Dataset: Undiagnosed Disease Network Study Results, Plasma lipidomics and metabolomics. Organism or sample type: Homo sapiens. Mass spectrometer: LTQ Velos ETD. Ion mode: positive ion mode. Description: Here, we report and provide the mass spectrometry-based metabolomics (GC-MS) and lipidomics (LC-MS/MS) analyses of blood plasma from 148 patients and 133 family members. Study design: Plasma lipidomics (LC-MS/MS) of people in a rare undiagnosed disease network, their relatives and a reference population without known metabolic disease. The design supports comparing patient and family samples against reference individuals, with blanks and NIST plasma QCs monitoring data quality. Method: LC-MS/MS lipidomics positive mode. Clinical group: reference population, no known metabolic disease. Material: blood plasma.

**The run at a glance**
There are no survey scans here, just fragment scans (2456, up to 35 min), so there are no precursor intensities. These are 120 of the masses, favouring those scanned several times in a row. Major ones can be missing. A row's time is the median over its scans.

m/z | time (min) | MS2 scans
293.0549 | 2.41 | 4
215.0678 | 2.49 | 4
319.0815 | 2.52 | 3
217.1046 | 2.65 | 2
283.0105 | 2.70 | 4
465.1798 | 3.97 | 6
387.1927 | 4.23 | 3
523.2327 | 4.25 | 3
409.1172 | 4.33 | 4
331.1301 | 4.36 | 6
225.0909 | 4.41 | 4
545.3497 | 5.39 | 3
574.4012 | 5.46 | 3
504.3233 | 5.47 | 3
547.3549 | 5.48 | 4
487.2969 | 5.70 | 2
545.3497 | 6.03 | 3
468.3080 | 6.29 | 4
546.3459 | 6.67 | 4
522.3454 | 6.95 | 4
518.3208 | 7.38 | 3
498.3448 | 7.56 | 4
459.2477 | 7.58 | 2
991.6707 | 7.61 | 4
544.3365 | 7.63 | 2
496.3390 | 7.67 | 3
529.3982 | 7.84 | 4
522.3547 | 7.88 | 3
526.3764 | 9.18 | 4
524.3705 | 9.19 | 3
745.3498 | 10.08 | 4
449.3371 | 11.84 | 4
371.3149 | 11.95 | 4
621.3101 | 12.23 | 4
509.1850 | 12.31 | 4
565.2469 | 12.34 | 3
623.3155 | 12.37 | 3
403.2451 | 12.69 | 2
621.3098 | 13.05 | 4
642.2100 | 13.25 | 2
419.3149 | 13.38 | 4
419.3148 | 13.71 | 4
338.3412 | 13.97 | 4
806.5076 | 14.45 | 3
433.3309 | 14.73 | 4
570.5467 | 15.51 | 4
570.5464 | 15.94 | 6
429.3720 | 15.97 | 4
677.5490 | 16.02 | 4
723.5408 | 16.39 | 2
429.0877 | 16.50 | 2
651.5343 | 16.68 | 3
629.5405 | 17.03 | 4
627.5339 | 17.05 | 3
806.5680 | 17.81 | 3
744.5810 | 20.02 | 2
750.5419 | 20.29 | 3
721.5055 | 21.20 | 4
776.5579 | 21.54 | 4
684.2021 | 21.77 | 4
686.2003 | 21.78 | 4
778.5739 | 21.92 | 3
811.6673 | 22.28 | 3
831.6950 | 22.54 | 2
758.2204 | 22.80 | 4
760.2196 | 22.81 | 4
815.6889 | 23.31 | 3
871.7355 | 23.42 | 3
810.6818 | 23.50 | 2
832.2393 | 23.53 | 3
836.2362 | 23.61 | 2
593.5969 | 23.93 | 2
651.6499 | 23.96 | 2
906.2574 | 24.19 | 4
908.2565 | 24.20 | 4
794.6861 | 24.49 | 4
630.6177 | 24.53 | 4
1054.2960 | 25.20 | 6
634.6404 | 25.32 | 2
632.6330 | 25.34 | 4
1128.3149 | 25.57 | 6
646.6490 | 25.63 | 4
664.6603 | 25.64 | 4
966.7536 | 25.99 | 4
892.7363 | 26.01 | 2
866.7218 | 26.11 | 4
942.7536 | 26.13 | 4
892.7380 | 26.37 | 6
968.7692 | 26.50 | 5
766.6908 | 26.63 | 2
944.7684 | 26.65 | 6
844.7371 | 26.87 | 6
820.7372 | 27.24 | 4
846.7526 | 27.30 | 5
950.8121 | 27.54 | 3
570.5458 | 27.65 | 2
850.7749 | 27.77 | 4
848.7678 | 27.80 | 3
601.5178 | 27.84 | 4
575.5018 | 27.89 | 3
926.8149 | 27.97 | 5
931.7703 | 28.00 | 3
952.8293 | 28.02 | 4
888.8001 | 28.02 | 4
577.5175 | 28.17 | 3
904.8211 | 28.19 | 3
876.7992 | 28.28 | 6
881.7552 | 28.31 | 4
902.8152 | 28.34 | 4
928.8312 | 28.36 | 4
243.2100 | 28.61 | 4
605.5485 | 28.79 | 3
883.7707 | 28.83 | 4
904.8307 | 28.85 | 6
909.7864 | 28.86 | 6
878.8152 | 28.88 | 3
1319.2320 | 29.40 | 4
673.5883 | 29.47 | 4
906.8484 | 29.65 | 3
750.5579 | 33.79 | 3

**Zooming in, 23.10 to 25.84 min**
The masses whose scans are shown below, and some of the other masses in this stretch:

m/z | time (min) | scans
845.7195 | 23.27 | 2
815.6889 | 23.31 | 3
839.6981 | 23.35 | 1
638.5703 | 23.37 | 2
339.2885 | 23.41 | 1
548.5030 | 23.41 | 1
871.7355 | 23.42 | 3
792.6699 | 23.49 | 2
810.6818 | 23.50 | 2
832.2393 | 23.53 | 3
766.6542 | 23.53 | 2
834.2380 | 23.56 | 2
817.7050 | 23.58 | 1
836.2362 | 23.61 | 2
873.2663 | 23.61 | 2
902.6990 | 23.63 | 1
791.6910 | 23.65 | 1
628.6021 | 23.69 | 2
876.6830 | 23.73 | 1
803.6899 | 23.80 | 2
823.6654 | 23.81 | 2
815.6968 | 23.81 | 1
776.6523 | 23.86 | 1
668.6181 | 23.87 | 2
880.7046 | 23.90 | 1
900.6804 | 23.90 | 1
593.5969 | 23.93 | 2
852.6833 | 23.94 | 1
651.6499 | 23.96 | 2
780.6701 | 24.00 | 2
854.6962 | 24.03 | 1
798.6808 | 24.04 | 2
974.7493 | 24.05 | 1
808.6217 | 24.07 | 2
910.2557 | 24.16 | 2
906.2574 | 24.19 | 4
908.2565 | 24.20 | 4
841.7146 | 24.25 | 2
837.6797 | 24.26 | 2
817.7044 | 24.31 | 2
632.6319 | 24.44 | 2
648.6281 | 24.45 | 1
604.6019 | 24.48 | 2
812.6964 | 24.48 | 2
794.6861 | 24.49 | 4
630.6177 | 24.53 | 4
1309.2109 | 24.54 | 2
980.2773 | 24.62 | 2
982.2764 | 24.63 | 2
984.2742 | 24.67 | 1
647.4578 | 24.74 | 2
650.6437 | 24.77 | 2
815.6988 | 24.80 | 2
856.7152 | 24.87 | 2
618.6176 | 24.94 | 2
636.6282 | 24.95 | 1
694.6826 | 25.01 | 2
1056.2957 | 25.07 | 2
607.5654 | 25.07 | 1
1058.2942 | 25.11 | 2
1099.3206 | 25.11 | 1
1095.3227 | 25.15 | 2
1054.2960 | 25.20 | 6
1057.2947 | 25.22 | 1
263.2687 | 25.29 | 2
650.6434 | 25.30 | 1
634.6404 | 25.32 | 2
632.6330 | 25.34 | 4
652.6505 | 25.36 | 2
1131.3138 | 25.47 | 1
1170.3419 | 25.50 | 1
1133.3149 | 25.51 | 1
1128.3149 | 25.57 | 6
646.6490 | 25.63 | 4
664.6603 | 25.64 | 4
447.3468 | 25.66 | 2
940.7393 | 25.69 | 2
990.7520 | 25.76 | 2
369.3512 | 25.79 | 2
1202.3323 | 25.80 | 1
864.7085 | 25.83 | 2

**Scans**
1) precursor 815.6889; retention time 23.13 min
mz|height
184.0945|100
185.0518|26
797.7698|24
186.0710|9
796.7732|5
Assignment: Tentative composition C47H94N2O6P+. The selected precursor is its M+2 isotope peak.

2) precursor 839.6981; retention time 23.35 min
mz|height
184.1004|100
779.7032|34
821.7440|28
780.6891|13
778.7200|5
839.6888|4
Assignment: C49H96N2O6P+; most likely C49H95N2O6P as [M+H]+. No structure assigned. (p = 0.85) Class: Sphingolipids. This scan alone may not settle the call.

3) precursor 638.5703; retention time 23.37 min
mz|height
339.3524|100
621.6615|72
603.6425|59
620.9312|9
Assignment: Tentative composition C39H76NO5+. This scan alone may not settle the call. Much of the strong signal is not assigned to this ion.

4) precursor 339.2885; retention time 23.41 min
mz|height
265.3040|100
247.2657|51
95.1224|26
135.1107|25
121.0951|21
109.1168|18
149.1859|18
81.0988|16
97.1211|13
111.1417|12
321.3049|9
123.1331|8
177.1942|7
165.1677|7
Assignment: Tentative composition C21H39O3+. This scan alone may not settle the call.

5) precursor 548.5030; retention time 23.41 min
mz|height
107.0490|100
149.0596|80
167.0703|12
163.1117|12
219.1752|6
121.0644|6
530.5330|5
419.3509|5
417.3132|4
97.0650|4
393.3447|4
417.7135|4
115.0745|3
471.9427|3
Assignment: [M+NH4]+ of C35H62O3; probably Irganox 1076, CCCCCCCCCCCCCCCCCCOC(=O)CCc1cc(C(C)(C)C)c(O)c(C(C)(C)C)c1 or a near isomer. (p = 0.80). Class: Fatty Acyls.
Peak formulas, by exact mass: m/z 419.3509 C27H47O3+ (C8H19N lost); m/z 219.1752 C15H23O+; m/z 167.0703 C9H11O3+; m/z 163.1117 C11H15O+; m/z 149.0596 C9H9O2+; m/z 121.0644 C8H9O+; m/z 107.0490 C7H7O+

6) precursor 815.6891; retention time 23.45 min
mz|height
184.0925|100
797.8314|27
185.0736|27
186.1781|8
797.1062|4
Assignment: Tentative composition C47H94N2O6P+. The selected precursor is its M+2 isotope peak.

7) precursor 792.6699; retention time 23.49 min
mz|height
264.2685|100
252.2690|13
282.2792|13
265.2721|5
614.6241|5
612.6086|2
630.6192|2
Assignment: Likely the lipid HexCer 42:2;O2 (C48H91NO8, [M+H-H2O]+). (p = 0.82).
Peak formulas, by exact mass: m/z 614.6241 C42H80NO+ (C6H10O6 lost); m/z 282.2792 C18H36NO+; m/z 264.2685 C18H34N+; m/z 252.2690 C17H34N+

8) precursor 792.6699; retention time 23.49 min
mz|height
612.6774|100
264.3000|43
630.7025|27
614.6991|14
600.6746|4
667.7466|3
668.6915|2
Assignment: Ion formula C48H90NO7+; adduct and structure open. This scan alone may not settle the call.

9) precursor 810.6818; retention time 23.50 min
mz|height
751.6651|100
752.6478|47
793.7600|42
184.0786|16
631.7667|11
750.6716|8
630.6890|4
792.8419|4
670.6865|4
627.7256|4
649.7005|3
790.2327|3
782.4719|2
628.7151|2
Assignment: Ion formula C48H92NO8+; adduct and structure open. This scan alone may not settle the call.

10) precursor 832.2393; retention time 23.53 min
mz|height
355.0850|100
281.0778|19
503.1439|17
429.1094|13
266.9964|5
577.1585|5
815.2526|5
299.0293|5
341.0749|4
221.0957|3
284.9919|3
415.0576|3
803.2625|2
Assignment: Reads as siloxane background ion. This scan alone may not settle the call. (p = 0.93)

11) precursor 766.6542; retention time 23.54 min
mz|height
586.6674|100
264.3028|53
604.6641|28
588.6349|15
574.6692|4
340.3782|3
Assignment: Ion formula C46H88NO7+; adduct and structure open. This scan alone may not settle the call.

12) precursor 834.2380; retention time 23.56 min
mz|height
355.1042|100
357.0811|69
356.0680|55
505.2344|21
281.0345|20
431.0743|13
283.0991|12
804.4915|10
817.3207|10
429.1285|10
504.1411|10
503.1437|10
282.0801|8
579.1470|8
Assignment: Reads as siloxane background ion. This scan alone may not settle the call. (p = 0.93)

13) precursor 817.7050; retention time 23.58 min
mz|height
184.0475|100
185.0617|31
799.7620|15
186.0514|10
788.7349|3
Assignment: Tentative composition C47H96N2O6P+. The selected precursor is its M+2 isotope peak.

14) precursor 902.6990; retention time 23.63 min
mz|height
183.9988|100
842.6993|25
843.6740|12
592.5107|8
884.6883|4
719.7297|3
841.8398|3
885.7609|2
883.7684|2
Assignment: Tentative composition C54H97NO7P+. This scan alone may not settle the call.

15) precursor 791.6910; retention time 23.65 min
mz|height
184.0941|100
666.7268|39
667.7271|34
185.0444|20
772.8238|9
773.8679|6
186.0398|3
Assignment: Tentative composition C45H94N2O6P+. The selected precursor is its M+2 isotope peak.

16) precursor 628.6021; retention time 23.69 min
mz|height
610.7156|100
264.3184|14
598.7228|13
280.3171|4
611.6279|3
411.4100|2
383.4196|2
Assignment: Ion formula C42H78NO2+; adduct and structure open. This scan alone may not settle the call. Much of the strong signal is not assigned to this ion.

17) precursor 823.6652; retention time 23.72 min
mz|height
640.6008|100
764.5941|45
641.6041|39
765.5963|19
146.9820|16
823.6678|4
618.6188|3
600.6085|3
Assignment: C46H93N2NaO6P+; most likely C46H93N2O6P as [M+Na]+. No structure assigned. (p = 0.89). Class: Sphingolipids.
Peak formulas, by exact mass: m/z 823.6678 C46H93N2NaO6P+ precursor; m/z 764.5941 C43H84NNaO6P+ (C3H9N lost); m/z 146.9820 C2H5NaO4P+

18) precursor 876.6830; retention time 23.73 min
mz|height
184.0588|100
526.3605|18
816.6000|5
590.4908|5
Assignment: Tentative composition C52H95NO7P+. This scan alone may not settle the call.

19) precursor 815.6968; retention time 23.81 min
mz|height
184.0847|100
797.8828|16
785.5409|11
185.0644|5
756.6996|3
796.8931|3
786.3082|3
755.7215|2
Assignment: Tentatively the lipid SM 42:1;O2 (C47H95N2O6P, [M+H]+). This scan alone may not settle the call. (p = 0.54).
Peak formulas, by exact mass: m/z 184.0847 C8H12N2O3+•

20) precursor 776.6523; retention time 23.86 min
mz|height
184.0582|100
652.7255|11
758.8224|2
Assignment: Tentative composition C44H91NO7P+. This scan alone may not settle the call.

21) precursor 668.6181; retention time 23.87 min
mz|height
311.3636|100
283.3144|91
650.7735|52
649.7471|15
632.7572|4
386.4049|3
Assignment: Tentative composition C41H82NO5+. Much of the strong signal is not assigned to this ion.

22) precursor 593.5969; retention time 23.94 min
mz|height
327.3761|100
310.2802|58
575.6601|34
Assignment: Tentative composition C38H77N2O2+. This scan alone may not settle the call.

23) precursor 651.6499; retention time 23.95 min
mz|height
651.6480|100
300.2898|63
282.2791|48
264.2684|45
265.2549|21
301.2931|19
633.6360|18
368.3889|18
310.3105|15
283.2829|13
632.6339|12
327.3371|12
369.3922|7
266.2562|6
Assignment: Reads as inorganic or metal-containing ion. This scan alone may not settle the call. (p = 0.78)

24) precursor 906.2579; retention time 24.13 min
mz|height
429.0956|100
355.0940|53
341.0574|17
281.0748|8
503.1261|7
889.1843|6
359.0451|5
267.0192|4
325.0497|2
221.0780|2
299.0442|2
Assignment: Reads as siloxane background ion. (p = 0.95)

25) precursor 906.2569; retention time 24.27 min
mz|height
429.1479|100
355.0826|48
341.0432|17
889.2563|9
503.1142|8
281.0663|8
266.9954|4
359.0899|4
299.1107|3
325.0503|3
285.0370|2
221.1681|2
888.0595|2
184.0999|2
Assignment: Reads as siloxane background ion. This scan alone may not settle the call. (p = 0.93)

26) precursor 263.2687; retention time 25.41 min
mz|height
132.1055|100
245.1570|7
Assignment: Tentative composition C14H35N2O2+. This scan alone may not settle the call. Much of the strong signal is not assigned to this ion.

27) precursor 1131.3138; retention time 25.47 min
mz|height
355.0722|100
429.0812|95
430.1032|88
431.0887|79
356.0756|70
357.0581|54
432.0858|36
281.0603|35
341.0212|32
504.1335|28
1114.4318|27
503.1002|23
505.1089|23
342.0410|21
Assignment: Tentative composition C50H60NaO28+. (p = 0.52).
Peak formulas, by exact mass: m/z 503.1002 C18H24NaO15+; m/z 432.0858 C15H21NaO13+•; m/z 429.0812 C21H17O10+; m/z 357.0581 C16H14NaO8+

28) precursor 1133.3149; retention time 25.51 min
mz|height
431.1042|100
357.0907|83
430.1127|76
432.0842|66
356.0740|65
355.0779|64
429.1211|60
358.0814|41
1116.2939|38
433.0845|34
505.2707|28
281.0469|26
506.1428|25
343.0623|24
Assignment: Reads as siloxane background ion. This scan alone may not settle the call. (p = 0.93)

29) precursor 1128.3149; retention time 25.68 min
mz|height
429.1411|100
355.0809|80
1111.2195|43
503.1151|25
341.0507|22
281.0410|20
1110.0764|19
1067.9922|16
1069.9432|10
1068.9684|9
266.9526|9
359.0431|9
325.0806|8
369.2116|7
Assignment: Reads as siloxane background ion. This scan alone may not settle the call. (p = 0.93)

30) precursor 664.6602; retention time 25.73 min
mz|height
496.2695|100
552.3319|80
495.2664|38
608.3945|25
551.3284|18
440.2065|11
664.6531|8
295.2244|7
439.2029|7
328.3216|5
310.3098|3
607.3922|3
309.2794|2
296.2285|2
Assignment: Tentative composition C43H86NO3+. Much of the strong signal is not assigned to this ion.

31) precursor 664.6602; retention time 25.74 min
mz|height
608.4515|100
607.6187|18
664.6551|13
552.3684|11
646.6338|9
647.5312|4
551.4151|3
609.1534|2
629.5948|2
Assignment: Tentative composition C43H86NO3+. This scan alone may not settle the call. Much of the strong signal is not assigned to this ion.

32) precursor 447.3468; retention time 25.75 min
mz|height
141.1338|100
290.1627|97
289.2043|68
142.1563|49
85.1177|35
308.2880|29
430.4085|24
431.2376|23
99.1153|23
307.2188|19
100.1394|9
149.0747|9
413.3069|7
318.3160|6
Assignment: Tentative composition C28H47O4+. This scan alone may not settle the call. Much of the strong signal is not assigned to this ion.

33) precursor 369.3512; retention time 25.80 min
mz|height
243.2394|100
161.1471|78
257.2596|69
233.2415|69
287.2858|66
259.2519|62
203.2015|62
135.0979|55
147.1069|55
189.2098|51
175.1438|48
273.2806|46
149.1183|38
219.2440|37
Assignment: Tentative composition C27H45+. This scan alone may not settle the call. Much of the strong signal is not assigned to this ion.

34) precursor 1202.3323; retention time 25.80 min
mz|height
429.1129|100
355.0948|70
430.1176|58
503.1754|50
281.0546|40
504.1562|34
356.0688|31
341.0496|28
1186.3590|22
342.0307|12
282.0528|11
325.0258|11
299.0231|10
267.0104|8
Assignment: Reads as siloxane background ion. This scan alone may not settle the call. (p = 0.93)

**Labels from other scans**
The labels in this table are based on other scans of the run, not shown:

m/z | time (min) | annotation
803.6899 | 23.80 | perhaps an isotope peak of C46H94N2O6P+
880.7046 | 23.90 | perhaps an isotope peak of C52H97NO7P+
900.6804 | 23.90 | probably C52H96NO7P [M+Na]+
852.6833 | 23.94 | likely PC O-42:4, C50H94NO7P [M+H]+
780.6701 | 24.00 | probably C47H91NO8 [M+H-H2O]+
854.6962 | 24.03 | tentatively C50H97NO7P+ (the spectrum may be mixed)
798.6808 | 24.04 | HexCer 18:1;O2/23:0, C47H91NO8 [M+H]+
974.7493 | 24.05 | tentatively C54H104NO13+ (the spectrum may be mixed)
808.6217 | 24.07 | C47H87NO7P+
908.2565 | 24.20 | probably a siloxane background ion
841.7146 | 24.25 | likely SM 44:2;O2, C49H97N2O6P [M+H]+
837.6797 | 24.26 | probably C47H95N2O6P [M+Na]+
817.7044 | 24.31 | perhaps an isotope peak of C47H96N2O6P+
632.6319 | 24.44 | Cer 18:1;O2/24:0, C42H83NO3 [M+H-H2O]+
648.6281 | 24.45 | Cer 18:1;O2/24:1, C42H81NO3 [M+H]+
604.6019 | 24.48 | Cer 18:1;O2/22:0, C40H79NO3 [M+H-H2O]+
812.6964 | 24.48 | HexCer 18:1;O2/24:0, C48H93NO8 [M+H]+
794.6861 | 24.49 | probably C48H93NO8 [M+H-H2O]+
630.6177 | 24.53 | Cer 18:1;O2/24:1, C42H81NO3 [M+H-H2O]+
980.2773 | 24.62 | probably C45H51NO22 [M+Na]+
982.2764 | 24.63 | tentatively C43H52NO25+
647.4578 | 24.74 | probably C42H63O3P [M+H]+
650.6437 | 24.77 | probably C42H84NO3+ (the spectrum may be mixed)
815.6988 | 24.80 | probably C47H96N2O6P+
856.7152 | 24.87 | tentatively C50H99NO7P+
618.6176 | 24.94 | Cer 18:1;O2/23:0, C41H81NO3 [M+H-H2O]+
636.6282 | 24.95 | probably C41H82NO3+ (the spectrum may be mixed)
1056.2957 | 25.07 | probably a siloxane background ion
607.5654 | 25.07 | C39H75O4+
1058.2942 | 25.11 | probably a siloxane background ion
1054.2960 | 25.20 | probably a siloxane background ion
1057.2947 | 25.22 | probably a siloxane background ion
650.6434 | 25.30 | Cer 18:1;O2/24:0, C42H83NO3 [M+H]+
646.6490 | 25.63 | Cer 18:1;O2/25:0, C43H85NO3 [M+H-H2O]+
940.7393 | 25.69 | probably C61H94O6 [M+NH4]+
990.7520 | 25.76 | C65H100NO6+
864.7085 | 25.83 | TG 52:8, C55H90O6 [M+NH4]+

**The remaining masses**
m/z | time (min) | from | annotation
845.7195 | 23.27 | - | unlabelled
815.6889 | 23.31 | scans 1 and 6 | perhaps an isotope peak of C47H94N2O6P+
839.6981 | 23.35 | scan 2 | probably C49H95N2O6P [M+H]+
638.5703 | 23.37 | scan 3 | tentatively C39H76NO5+ (the spectrum may be mixed)
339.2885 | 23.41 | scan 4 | tentatively C21H39O3+
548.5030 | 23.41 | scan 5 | likely Irganox 1076 or an isomer, C35H62O3 [M+NH4]+, usually a lab contaminant
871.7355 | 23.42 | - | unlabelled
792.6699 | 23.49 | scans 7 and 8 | likely HexCer 42:2;O2, C48H91NO8 [M+H-H2O]+
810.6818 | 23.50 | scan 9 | probably C48H92NO8+
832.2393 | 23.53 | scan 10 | probably a siloxane background ion
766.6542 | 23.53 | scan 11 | probably C46H88NO7+
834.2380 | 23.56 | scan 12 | probably a siloxane background ion
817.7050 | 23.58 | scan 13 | perhaps an isotope peak of C47H96N2O6P+
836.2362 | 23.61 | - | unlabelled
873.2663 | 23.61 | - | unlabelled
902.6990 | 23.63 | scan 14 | tentatively C54H97NO7P+
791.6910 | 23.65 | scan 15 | perhaps an isotope peak of C45H94N2O6P+
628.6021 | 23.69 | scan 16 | probably C42H78NO2+ (the spectrum may be mixed)
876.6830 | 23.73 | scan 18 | tentatively C52H95NO7P+
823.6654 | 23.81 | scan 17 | probably C46H93N2O6P [M+Na]+
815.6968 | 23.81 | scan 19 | tentatively SM 42:1;O2, C47H95N2O6P [M+H]+
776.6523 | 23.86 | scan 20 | tentatively C44H91NO7P+
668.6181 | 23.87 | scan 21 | tentatively C41H82NO5+ (the spectrum may be mixed)
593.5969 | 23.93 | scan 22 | tentatively C38H77N2O2+
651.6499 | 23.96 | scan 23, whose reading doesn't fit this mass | unlabelled
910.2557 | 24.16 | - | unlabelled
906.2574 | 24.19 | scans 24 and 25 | probably a siloxane background ion
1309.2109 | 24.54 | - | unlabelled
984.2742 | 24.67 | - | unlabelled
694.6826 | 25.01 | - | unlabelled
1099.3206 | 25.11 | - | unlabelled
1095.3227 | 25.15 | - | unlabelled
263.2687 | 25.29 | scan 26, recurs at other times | tentatively C14H35N2O2+ (the spectrum may be mixed) (perhaps background, or a peak's tail)
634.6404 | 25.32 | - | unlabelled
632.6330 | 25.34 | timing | probably [M+H-H2O]+ of the molecule that gives 650.6434 (Cer 18:1;O2/24:0)
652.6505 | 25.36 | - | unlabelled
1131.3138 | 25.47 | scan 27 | tentatively C50H60NaO28+
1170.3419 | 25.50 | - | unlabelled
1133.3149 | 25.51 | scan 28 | probably a siloxane background ion
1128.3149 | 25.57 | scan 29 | probably a siloxane background ion
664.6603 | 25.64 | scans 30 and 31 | tentatively C43H86NO3+ (the spectrum may be mixed)
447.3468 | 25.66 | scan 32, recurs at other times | tentatively C28H47O4+ (the spectrum may be mixed) (perhaps background, or a peak's tail)
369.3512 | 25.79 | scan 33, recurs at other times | tentatively C27H45+ (the spectrum may be mixed) (perhaps background, or a peak's tail)
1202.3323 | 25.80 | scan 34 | probably a siloxane background ion

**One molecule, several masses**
- At 25.30 min, 2 masses probably come from one molecule, Cer 18:1;O2/24:0 (C42H83NO3): 650.6434 [M+H]+ and 632.6330 [M+H-H2O]+.